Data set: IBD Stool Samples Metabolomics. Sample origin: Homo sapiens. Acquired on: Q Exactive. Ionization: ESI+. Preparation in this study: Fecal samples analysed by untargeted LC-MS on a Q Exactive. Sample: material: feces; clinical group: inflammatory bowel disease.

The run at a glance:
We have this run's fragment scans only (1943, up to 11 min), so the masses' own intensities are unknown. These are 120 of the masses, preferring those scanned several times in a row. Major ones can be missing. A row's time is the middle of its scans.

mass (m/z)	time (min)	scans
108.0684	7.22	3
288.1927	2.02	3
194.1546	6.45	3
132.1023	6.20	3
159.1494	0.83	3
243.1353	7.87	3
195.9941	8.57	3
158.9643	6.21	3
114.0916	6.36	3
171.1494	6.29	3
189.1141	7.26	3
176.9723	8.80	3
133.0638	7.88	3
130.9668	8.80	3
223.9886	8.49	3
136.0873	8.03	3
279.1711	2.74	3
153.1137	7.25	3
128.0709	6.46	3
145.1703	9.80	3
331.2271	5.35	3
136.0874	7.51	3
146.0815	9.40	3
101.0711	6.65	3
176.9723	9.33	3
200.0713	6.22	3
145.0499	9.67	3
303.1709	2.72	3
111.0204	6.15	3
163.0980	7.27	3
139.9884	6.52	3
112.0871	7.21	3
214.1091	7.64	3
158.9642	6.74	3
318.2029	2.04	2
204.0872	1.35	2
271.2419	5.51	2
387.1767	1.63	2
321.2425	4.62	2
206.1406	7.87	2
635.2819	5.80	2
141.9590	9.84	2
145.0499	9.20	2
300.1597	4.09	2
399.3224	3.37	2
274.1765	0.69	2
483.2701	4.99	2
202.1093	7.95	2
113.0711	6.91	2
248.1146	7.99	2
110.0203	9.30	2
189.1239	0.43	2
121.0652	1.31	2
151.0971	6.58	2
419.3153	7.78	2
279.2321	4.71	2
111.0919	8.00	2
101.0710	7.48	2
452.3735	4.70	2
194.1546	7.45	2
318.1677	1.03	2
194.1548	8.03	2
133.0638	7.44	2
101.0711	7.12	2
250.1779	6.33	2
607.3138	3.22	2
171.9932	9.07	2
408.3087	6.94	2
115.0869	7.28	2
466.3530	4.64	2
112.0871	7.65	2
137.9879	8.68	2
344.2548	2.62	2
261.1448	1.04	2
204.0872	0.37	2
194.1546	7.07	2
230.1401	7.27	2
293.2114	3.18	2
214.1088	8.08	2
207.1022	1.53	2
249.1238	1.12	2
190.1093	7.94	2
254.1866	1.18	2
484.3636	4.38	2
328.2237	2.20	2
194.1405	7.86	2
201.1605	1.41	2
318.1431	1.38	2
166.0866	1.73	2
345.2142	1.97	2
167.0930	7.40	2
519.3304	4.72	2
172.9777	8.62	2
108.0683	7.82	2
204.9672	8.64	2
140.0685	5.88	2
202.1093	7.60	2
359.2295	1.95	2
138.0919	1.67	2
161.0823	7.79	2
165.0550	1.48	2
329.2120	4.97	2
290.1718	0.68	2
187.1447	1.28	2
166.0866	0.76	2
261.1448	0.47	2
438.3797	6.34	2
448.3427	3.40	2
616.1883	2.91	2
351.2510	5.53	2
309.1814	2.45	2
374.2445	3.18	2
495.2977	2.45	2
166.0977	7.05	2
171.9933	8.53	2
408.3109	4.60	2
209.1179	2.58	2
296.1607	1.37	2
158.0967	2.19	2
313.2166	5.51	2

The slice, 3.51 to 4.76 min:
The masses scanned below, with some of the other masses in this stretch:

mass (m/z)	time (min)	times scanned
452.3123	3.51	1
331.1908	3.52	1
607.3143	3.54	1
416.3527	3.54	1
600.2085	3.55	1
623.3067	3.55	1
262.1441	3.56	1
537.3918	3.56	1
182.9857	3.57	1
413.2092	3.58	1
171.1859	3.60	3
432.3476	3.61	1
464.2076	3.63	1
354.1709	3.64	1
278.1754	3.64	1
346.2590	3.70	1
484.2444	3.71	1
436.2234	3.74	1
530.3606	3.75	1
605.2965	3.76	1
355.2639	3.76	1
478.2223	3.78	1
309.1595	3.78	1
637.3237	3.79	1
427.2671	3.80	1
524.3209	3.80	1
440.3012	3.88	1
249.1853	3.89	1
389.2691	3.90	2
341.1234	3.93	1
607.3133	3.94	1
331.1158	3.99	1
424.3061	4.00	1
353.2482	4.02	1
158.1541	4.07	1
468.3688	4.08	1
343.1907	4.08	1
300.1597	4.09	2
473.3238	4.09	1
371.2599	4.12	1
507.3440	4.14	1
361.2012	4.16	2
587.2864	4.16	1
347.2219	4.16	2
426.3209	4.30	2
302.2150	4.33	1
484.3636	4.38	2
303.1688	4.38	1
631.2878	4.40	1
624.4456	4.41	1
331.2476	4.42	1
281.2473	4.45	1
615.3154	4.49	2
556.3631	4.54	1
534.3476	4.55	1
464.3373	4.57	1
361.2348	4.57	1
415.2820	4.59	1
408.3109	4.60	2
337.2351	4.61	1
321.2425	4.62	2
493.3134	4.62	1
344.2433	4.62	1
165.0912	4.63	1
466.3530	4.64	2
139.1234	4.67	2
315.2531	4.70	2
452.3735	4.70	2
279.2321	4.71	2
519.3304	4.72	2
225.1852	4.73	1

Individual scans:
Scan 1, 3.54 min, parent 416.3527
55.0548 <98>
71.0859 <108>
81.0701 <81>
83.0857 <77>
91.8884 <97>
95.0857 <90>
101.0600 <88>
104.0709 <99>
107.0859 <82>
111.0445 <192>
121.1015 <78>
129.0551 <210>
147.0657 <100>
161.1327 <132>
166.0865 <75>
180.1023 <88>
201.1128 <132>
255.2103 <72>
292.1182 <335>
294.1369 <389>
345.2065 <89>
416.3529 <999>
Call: Best ion formula, uncertain: C27H46NO2+. Confidence 0.84. Likely class: Steroids and steroid derivatives.
Peak assignments: 55.0548: C4H7+; 71.0859: C5H11+; 81.0701: C6H9+; 83.0857: C6H11+; 95.0857: C7H11+; 101.0600: C5H9O2+; 104.0709: C4H10NO2+; 107.0859: C8H11+; 111.0445: C6H7O2+; 121.1015: C9H13+; 161.1327: C12H17+; 166.0865: C9H12NO2+; 180.1023: C10H14NO2+; 255.2103: C19H27+ (C8H19NO2 lost); 416.3529: C27H46NO2+ (precursor)
Possible structures for C27H45NO2 [M+H]+ (probability): 0.26 Tomatidine, CC1CCC2(NC1)OC1CC3C4CCC5CC(O)CCC5(C)C4CCC3(C)C1C2C; 0.04 C=C(CN)CCC1OC2CC3C4CCC5CC(O)CCC5(C)C4CCC3(C)C2C1C; 0.70 something else

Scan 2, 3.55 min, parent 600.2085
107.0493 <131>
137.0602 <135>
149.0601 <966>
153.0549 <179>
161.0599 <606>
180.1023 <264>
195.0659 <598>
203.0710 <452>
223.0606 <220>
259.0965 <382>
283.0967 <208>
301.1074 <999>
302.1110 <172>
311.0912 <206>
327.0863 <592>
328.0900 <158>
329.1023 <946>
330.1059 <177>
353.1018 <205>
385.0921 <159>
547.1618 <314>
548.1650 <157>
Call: Best ion formula, uncertain: C30H34NO12+. Confidence 0.88.
Peak assignments: 107.0493: C7H7O+; 137.0602: C8H9O2+; 149.0601: C9H9O2+; 153.0549: C8H9O3+; 161.0599: C10H9O2+; 180.1023: C10H14NO2+; 195.0659: C10H11O4+; 203.0710: C12H11O3+; 223.0606: C11H11O5+; 259.0965: C15H15O4+; 283.0967: C17H15O4+; 301.1074: C17H17O5+; 311.0912: C18H15O5+; 327.0863: C18H15O6+; 329.1023: C18H17O6+; 353.1018: C20H17O6+; 385.0921: C20H17O8+; 547.1618: C30H27O10+ (2 H2O + NH3 lost)

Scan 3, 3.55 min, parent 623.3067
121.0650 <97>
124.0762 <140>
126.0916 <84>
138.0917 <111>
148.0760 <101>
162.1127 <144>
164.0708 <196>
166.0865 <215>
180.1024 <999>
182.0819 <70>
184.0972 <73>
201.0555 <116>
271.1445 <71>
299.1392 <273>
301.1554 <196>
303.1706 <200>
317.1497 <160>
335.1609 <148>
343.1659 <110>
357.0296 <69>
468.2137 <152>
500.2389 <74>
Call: Best ion formula, uncertain: C33H43N4O8+. This ion alone may not settle the call. Confidence 0.71.
Peak assignments: 121.0650: C8H9O+; 124.0762: C7H10NO+; 126.0916: C7H12NO+; 138.0917: C8H12NO+; 148.0760: C9H10NO+; 162.1127: C7H16NO3+; 164.0708: C9H10NO2+; 166.0865: C9H12NO2+; 180.1024: C10H14NO2+; 182.0819: C9H12NO3+; 184.0972: C9H14NO3+; 201.0555: C12H9O3+; 271.1445: C16H19N2O2+; 299.1392: C17H19N2O3+; 301.1554: C17H21N2O3+; 303.1706: C17H23N2O3+; 317.1497: C17H21N2O4+; 335.1609: C17H23N2O5+; 343.1659: C19H23N2O4+; 468.2137: C25H30N3O6+ (C8H13NO2 lost); 500.2389: C26H34N3O7+ (C7H9NO lost)

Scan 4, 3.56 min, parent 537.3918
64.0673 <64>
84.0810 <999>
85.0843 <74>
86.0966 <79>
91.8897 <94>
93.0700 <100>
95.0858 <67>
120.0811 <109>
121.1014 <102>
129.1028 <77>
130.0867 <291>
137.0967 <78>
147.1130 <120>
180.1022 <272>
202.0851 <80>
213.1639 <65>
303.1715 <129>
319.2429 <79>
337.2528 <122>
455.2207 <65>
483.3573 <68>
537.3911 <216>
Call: Best ion formula, uncertain: C30H53N2O6+. Confidence 0.67.
Peak assignments: 84.0810: C5H10N+; 86.0966: C5H12N+; 93.0700: C7H9+; 95.0858: C7H11+; 120.0811: C8H10N+; 121.1014: C9H13+; 129.1028: C6H13N2O+; 130.0867: C6H12NO2+; 137.0967: C9H13O+; 147.1130: C6H15N2O2+; 180.1022: C10H14NO2+; 213.1639: C16H21+; 537.3911: C30H53N2O6+ (precursor)

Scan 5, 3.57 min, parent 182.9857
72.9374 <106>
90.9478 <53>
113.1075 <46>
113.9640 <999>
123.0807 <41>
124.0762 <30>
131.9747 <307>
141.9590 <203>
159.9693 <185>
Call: Likely inorganic or metal-containing ion. Confidence 0.80.

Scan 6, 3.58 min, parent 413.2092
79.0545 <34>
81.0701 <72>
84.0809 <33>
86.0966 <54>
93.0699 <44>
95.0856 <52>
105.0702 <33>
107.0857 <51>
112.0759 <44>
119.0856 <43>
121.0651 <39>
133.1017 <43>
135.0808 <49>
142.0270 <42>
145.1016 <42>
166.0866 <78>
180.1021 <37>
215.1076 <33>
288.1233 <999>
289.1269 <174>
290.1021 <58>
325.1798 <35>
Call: Small ions: 107.0857 C8H11+, 95.0856 C7H11+, 86.0966 C5H12N+, 81.0701 C6H9+.

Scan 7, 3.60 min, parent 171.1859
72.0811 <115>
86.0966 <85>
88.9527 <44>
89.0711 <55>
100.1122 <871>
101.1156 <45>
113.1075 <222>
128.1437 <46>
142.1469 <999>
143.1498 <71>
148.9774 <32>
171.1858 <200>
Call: Ion C10H23N2+, likely [M+H]+ of C10H22N2; structure open. Confidence 0.88.
Peak assignments: 72.0811: C4H10N+ (C6H13N lost); 86.0966: C5H12N+ (C5H11N lost); 100.1122: C6H14N+ (C4H9N lost); 113.1075: C6H13N2+ (C4H10 lost); 128.1437: C8H18N+ (C2H5N lost); 171.1858: C10H23N2+ (precursor)
Possible structures for C10H22N2 [M+H]+ (probability): 0.17 N,N,N',N'-tetraethylethene-1,2-diamine, CCN(C=CN(CC)CC)CC; 0.83 something else

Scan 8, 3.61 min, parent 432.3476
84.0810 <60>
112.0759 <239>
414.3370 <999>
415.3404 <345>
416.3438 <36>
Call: [M+H]+ of C27H45NO3; a weak lead is CC1CNC2C(C)C3C(CC4C5CCC6CC(O)CCC6(C)C5CCC43C)OC2(O)C1 or something close to it. Confidence 0.51. Likely class: Steroids and steroid derivatives.
Peak assignments: 84.0810: C5H10N+; 112.0759: C6H10NO+; 414.3370: C27H44NO2+ (H2O lost)
Possible structures for C27H45NO3 [M+H]+ (probability): 0.35 CC1CNC2C(C)C3C(CC4C5CCC6CC(O)CCC6(C)C5CCC43C)OC2(O)C1; 0.06 CC1CNC2(CC1O)OC1CC3C4CCC5CC(O)CCC5(C)C4CCC3(C)C1C2C; 0.03 Peimine, CC1CCC2N(C1)CC1C3CC4C(CC(O)C5CC(O)CCC54C)C3CCC1C2(C)O; 0.56 something else

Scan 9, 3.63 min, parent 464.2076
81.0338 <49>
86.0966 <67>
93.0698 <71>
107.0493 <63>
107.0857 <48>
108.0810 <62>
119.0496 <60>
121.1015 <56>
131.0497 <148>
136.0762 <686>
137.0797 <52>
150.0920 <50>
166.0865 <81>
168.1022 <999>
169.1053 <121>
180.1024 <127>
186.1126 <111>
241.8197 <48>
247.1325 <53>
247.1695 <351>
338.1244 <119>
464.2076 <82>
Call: Ranked ion formulas (unconfirmed): C27H30NO6+, score 0.78; C19H34N3O8S+, score 0.17. If C27H30NO6+: assigned product ions: 247.1695 C16H23O2+, 247.1325 C15H19O3+, 186.1126 C9H16NO3+, 180.1024 C10H14NO2+, 168.1022 C9H14NO2+, 166.0865 C9H12NO2+, 150.0920 C9H12NO+, 136.0762 C8H10NO+, 131.0497 C9H7O+, 121.1015 C9H13+, 119.0496 C8H7O+, 108.0810 C7H10N+, 107.0857 C8H11+, 107.0493 C7H7O+, 93.0698 C7H9+, 86.0966 C5H12N+, 81.0338 C5H5O+.

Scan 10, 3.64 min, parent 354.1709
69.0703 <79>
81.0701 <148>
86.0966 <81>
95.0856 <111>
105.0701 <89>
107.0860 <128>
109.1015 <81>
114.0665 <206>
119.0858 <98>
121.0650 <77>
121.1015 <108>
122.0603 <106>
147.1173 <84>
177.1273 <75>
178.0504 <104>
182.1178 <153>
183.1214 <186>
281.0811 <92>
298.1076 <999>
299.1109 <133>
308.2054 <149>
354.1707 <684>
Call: Ranked ion formulas (unconfirmed): C21H24NO4+, score 0.51. If C21H24NO4+: fragment formulas: 298.1076 C17H16NO4+, 281.0811 C17H13O4+, 182.1178 C10H16NO2+, 178.0504 C9H8NO3+, 177.1273 C12H17O+, 147.1173 C11H15+, 122.0603 C7H8NO+, 121.1015 C9H13+, 121.0650 C8H9O+, 119.0858 C9H11+, 109.1015 C8H13+, 107.0860 C8H11+, 105.0701 C8H9+, 95.0856 C7H11+, 86.0966 C5H12N+, 81.0701 C6H9+, 69.0703 C5H9+. Neutral losses: C4H8 to 298.1076.

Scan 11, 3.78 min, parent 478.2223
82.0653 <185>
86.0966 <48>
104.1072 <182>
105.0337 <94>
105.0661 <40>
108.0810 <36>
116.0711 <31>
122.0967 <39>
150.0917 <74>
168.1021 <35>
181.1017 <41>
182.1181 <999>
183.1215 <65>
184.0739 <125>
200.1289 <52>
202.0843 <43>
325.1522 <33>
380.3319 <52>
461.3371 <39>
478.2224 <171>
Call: Best ion formula, uncertain: C28H32NO6+. Confidence 0.56.
Peak assignments: 82.0653: C5H8N+; 86.0966: C5H12N+; 104.1072: C5H14NO+; 105.0337: C7H5O+; 150.0917: C9H12NO+; 181.1017: C14H13+; 182.1181: C10H16NO2+; 200.1289: C10H18NO3+; 478.2224: C28H32NO6+ (precursor)
Possible structures for C28H31NO6 [M+H]+ (probability): 0.09 COC(=O)C1C(OC(=O)C2C(C(=O)O)C(c3ccccc3)C2c2ccccc2)CC2CCC1N2C (in silico); 0.03 COC(=O)C1C(OC(=O)C2C(c3ccccc3)C(C(=O)O)C2c2ccccc2)CC2CCC1N2C (in silico); 0.88 something else

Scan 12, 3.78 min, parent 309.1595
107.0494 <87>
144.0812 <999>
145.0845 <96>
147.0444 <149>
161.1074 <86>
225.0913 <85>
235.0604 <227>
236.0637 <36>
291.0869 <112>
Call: Ion C19H21N2O2+, likely [M+H]+ of C19H20N2O2; structure open. Confidence 0.70.
Peak assignments: 107.0494: C7H7O+; 144.0812: C10H10N+ (C9H11NO2 lost); 147.0444: C9H7O2+ (C10H14N2 lost); 161.1074: C10H13N2+ (C9H8O2 lost); 225.0913: C15H13O2+ (C4H8N2 lost)

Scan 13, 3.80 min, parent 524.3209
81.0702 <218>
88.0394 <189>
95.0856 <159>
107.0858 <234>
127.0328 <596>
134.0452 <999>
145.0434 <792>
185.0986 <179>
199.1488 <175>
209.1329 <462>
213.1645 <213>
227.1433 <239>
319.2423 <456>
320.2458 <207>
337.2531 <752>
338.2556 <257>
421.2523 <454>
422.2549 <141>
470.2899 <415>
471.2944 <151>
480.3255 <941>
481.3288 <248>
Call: Likely Asp-CA, CC(CCC(=O)NC(CC(=O)O)C(=O)O)C1CCC2C3C(O)CC4CC(O)CCC4(C)C3CC(O)C12C or a close isomer (C28H45NO8, [M+H]+).

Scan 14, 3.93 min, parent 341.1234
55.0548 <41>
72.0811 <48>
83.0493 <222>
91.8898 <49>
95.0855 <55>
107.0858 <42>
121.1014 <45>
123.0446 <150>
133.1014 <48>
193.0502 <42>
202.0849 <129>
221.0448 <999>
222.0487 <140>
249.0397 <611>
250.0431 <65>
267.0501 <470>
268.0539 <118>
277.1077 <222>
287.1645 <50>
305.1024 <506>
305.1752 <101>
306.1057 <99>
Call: Best ion formula, uncertain: C16H21O8+. Confidence 0.85.
Peak assignments: 55.0548: C4H7+; 83.0493: C5H7O+; 95.0855: C7H11+; 107.0858: C8H11+; 121.1014: C9H13+; 123.0446: C7H7O2+; 133.1014: C10H13+; 193.0502: C10H9O4+ (C6H12O4 lost); 221.0448: C11H9O5+ (C5H12O3 lost); 267.0501: C12H11O7+ (C4H10O lost); 277.1077: C15H17O5+ (CH2O2 + H2O lost); 305.1024: C16H17O6+ (2 H2O lost)

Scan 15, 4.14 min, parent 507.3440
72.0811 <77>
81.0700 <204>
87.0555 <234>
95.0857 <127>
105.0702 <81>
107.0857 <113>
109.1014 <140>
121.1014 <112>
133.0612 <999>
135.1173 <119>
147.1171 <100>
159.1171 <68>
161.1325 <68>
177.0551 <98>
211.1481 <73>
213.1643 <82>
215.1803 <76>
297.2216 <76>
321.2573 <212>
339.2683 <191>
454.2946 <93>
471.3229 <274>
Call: Likely Asn-UDCA, CC(CCC(=O)NC(CC(N)=O)C(=O)O)C1CCC2C3C(O)CC4CC(O)CCC4(C)C3CCC12C or a close isomer (C28H46N2O6, [M+H]+). Confidence 0.89. Likely class: Steroids and steroid derivatives.
Peak assignments: 72.0811: C4H10N+; 81.0700: C6H9+; 87.0555: C3H7N2O+; 95.0857: C7H11+; 105.0702: C8H9+; 107.0857: C8H11+; 109.1014: C8H13+; 121.1014: C9H13+; 133.0612: C4H9N2O3+; 135.1173: C10H15+; 147.1171: C11H15+; 159.1171: C12H15+; 161.1325: C12H17+; 177.0551: C10H9O3+; 211.1481: C16H19+; 213.1643: C16H21+; 215.1803: C16H23+; 297.2216: C21H29O+; 339.2683: C24H35O+ (C4H12N2O5 lost); 454.2946: C28H40NO4+ (2 H2O + NH3 lost); 471.3229: C28H43N2O4+ (2 H2O lost)

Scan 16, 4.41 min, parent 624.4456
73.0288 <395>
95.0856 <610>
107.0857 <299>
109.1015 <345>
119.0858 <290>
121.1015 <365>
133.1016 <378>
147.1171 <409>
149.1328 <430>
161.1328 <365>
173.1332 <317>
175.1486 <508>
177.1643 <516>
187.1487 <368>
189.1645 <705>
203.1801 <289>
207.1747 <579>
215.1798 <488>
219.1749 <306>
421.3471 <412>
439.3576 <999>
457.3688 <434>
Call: Composition C35H62NO8+; not identified further. Confidence 0.99. Likely class: Prenol lipids.
Peak assignments: 73.0288: C3H5O2+; 95.0856: C7H11+; 107.0857: C8H11+; 109.1015: C8H13+; 119.0858: C9H11+; 121.1015: C9H13+; 133.1016: C10H13+; 147.1171: C11H15+; 149.1328: C11H17+; 161.1328: C12H17+; 173.1332: C13H17+; 175.1486: C13H19+; 177.1643: C13H21+; 187.1487: C14H19+; 189.1645: C14H21+; 203.1801: C15H23+; 207.1747: C14H23O+; 215.1798: C16H23+; 219.1749: C15H23O+; 457.3688: C30H49O3+ (C5H13NO5 lost)

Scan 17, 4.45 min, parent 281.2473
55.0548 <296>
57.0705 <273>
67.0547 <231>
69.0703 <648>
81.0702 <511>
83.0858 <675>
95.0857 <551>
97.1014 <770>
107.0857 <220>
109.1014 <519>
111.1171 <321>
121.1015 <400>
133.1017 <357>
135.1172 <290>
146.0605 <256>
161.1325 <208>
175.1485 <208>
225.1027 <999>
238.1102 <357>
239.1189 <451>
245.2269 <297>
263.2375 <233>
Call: Composition C18H33O2+; not identified further. Confidence 1.00.
Peak assignments: 55.0548: C4H7+; 57.0705: C4H9+; 67.0547: C5H7+; 69.0703: C5H9+; 81.0702: C6H9+; 83.0858: C6H11+ (C12H22O2 lost); 95.0857: C7H11+ (C11H22O2 lost); 97.1014: C7H13+ (C11H20O2 lost); 107.0857: C8H11+ (C10H22O2 lost); 109.1014: C8H13+ (C10H20O2 lost); 111.1171: C8H15+ (C10H18O2 lost); 121.1015: C9H13+ (C9H20O2 lost); 133.1017: C10H13+; 135.1172: C10H15+ (C8H18O2 lost); 245.2269: C18H29+ (2 H2O lost); 263.2375: C18H31O+ (H2O lost)

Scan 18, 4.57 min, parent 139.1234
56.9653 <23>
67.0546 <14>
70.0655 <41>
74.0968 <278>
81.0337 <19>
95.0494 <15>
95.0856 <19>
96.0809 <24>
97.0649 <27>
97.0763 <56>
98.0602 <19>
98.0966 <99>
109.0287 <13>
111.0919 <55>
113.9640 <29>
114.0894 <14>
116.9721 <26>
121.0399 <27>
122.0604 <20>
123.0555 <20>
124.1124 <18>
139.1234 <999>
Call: Best ion formula, uncertain: C8H15N2+. Confidence 0.74.
Peak assignments: 67.0546: C5H7+ (C3H8N2 lost); 70.0655: C4H8N+ (C4H7N lost); 74.0968: C4H12N+ (C4H3N lost); 95.0856: C7H11+ (CH4N2 lost); 96.0809: C6H10N+ (C2H5N lost); 97.0763: C5H9N2+ (C3H6 lost); 98.0966: C6H12N+ (C2H3N lost); 111.0919: C6H11N2+ (C2H4 lost); 139.1234: C8H15N2+ (precursor)

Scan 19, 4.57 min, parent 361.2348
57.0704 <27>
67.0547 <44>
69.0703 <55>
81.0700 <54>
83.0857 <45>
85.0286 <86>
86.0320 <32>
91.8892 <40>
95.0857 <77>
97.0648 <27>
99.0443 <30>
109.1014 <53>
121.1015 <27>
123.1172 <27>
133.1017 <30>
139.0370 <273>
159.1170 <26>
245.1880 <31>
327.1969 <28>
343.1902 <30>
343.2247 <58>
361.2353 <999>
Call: Best ion formula, uncertain: C20H34NaO4+. Confidence 0.57.
Peak assignments: 57.0704: C4H9+; 67.0547: C5H7+; 69.0703: C5H9+; 81.0700: C6H9+; 83.0857: C6H11+; 85.0286: C4H5O2+; 95.0857: C7H11+; 97.0648: C6H9O+; 99.0443: C5H7O2+; 109.1014: C8H13+; 121.1015: C9H13+; 123.1172: C9H15+; 133.1017: C10H13+; 139.0370: C5H8NaO3+; 159.1170: C12H15+; 245.1880: C15H26NaO+ (C5H8O3 lost); 343.2247: C20H32NaO3+ (H2O lost); 361.2353: C20H34NaO4+ (precursor)

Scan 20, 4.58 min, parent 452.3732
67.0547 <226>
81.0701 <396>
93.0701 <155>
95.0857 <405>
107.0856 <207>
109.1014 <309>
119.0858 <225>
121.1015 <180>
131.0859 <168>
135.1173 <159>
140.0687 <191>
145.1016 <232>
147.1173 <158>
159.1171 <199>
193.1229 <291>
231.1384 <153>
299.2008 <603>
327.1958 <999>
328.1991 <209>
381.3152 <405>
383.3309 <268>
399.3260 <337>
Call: Ion C27H50NO4+, likely [M+NH4]+ of C27H46O4; structure open. Confidence 0.84.
Peak assignments: 67.0547: C5H7+; 81.0701: C6H9+; 93.0701: C7H9+; 95.0857: C7H11+; 107.0856: C8H11+; 109.1014: C8H13+; 119.0858: C9H11+; 121.1015: C9H13+; 131.0859: C10H11+; 135.1173: C10H15+; 145.1016: C11H13+; 147.1173: C11H15+; 159.1171: C12H15+; 193.1229: C12H17O2+; 231.1384: C15H19O2+; 381.3152: C27H41O+; 399.3260: C27H43O2+ (2 H2O + NH3 lost)

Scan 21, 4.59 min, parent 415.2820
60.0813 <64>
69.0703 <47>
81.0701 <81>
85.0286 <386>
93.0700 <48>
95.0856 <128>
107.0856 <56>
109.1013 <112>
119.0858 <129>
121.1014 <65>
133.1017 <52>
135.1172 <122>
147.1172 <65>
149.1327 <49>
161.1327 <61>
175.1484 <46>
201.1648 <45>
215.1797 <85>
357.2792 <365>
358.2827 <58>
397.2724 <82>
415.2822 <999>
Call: Likely ChenoDeoxyCholic acid, CC(CCC(=O)O)C1CCC2C3C(O)CC4CC(O)CCC4(C)C3CCC12C or a close isomer (C24H40O4, [M+Na]+). Confidence 0.80. Likely class: Steroids and steroid derivatives.
Peak assignments: 69.0703: C5H9+; 81.0701: C6H9+; 85.0286: C4H5O2+; 93.0700: C7H9+; 95.0856: C7H11+; 107.0856: C8H11+; 109.1013: C8H13+; 119.0858: C9H11+; 121.1014: C9H13+; 133.1017: C10H13+; 135.1172: C10H15+; 147.1172: C11H15+; 149.1327: C11H17+; 161.1327: C12H17+; 175.1484: C13H19+; 201.1648: C15H21+; 215.1797: C16H23+; 357.2792: C24H37O2+; 397.2724: C24H38NaO3+ (H2O lost); 415.2822: C24H40NaO4+ (precursor)

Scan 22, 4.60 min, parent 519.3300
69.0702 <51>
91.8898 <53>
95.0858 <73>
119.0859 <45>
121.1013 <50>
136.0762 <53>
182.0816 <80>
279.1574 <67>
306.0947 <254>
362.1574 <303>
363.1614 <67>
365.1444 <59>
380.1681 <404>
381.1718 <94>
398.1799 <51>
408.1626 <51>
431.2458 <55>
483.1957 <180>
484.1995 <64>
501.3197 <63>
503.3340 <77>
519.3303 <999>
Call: Best ion formula, uncertain: C28H48NaO7+. Much of the strong signal is not assigned to this ion.

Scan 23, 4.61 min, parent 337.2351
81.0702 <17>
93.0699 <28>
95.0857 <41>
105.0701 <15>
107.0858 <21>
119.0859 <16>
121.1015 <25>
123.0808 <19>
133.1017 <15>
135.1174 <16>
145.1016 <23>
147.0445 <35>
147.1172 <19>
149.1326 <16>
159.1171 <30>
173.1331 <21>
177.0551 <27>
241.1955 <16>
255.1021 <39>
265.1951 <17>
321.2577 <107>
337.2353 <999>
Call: Ion C18H34NaO4+, likely [M+Na]+ of C18H34O4; structure open. This ion alone may not settle the call. Confidence 0.83.
Peak assignments: 81.0702: C6H9+; 93.0699: C7H9+; 95.0857: C7H11+; 105.0701: C8H9+; 107.0858: C8H11+; 119.0859: C9H11+; 121.1015: C9H13+; 123.0808: C8H11O+; 133.1017: C10H13+; 135.1174: C10H15+; 145.1016: C11H13+; 147.1172: C11H15+; 149.1326: C11H17+; 159.1171: C12H15+; 173.1331: C13H17+; 241.1955: C18H25+; 337.2353: C18H34NaO4+ (precursor)

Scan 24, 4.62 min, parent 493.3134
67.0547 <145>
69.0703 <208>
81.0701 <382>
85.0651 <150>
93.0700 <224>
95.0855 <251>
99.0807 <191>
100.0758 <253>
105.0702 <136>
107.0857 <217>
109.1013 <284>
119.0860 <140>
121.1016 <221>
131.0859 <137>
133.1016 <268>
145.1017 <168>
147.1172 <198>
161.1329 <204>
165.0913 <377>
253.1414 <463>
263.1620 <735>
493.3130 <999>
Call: Small ions: 161.1329 C12H17+, 147.1172 C11H15+, 145.1017 C11H13+, 133.1016 C10H13+, 131.0859 C10H11+, 121.1016 C9H13+, 119.0860 C9H11+, 109.1013 C8H13+, 107.0857 C8H11+, 105.0702 C8H9+, 100.0758 C5H10NO+, 99.0807 C6H11O+, 95.0855 C7H11+, 93.0700 C7H9+, 85.0651 C5H9O+, 81.0701 C6H9+, 69.0703 C5H9+, 67.0547 C5H7+.

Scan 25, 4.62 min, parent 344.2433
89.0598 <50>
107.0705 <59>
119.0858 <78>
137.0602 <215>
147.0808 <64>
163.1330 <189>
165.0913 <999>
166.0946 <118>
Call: Ion C18H34NO5+, likely [M+NH4]+ of C18H30O5; structure open. Confidence 0.77.
Peak assignments: 107.0705: C4H11O3+; 119.0858: C9H11+; 137.0602: C8H9O2+; 147.0808: C10H11O+; 163.1330: C8H19O3+ (C10H15NO2 lost); 165.0913: C10H13O2+

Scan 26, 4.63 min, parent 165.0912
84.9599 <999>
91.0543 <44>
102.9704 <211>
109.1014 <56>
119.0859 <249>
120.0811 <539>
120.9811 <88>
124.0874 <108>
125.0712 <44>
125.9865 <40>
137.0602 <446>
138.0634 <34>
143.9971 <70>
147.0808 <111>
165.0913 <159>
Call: Neutral losses: H2O to 147.0808, C2H4 to 137.0602, CH2O2 to 119.0859. Small ions: 137.0602 C8H9O2+, 124.0874 C6H10N3+, 120.0811 C8H10N+, 119.0859 C9H11+, 109.1014 C8H13+.

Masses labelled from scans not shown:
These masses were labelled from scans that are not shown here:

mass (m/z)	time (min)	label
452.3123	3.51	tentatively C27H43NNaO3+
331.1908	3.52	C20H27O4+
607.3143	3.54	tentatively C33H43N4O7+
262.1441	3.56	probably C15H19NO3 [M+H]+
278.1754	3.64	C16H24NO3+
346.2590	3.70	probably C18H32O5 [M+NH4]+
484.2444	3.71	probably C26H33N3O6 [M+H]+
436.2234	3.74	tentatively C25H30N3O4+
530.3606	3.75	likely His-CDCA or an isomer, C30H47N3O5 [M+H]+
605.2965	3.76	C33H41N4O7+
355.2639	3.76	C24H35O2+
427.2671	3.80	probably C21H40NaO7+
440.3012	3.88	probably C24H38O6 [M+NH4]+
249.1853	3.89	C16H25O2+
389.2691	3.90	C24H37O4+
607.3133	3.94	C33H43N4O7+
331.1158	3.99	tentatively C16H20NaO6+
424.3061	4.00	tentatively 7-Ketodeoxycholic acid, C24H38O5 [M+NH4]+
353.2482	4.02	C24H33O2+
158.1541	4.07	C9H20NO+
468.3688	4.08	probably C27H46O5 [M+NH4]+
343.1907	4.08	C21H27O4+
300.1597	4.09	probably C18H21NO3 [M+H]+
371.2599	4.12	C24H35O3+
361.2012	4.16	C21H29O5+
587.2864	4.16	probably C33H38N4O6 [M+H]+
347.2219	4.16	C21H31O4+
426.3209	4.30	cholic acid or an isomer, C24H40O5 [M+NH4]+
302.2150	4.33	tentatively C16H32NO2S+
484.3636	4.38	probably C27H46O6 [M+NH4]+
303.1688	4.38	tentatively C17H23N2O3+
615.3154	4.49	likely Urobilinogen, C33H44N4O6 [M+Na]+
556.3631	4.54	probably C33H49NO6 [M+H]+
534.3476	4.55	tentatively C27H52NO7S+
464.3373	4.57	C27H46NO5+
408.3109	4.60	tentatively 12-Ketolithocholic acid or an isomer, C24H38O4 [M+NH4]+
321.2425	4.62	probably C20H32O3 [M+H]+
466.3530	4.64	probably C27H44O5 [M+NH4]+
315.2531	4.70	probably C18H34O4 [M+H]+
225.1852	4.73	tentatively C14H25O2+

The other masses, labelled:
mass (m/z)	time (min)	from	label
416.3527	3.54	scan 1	tentatively C27H46NO2+
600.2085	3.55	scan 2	tentatively C30H34NO12+
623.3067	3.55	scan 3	tentatively C33H43N4O8+
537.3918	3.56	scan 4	tentatively C30H53N2O6+
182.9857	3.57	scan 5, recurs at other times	probably an inorganic or metal-containing ion (perhaps background, or a peak's tail)
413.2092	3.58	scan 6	unlabelled
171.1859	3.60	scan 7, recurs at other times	probably C10H22N2 [M+H]+ (perhaps background, or a peak's tail)
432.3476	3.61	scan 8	tentatively CC1CNC2C(C)C3C(CC4C5CCC6CC(O)CCC6(C)C5CCC43C)OC2(O)C1 or an isomer, C27H45NO3 [M+H]+
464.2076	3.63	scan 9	unlabelled
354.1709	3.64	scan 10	unlabelled
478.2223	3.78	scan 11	tentatively C28H32NO6+
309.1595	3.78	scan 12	probably C19H20N2O2 [M+H]+
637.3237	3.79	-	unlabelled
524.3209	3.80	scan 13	likely Asp-CA or an isomer, C28H45NO8 [M+H]+
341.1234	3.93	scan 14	tentatively C16H21O8+
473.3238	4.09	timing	probably [M+Na]+ of the molecule that gives 468.3688 (C27H46O5)
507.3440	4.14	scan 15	likely Asn-UDCA or an isomer, C28H46N2O6 [M+H]+
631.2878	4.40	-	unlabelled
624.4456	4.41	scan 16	C35H62NO8+
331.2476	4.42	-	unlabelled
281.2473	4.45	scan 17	C18H33O2+
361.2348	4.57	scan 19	tentatively C20H34NaO4+
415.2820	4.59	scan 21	likely ChenoDeoxyCholic acid or an isomer, C24H40O4 [M+Na]+
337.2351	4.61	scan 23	probably C18H34O4 [M+Na]+
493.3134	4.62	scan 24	unlabelled
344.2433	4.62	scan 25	probably C18H30O5 [M+NH4]+
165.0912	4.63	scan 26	unlabelled
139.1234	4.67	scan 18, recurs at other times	tentatively C8H15N2+ (perhaps background, or a peak's tail)
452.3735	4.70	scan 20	probably C27H46O4 [M+NH4]+
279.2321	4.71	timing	probably [M+H-2H2O]+ of the molecule that gives 315.2531 (C18H34O4)
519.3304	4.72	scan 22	tentatively C28H48NaO7+ (the spectrum may be mixed)

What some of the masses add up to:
- At 4.08 min, 2 masses probably come from one molecule, C27H46O5: 468.3688 [M+NH4]+ and 473.3238 [M+Na]+.
- At 4.70 min, 2 masses probably come from one molecule, C18H34O4: 315.2531 [M+H]+ and 279.2321 [M+H-2H2O]+.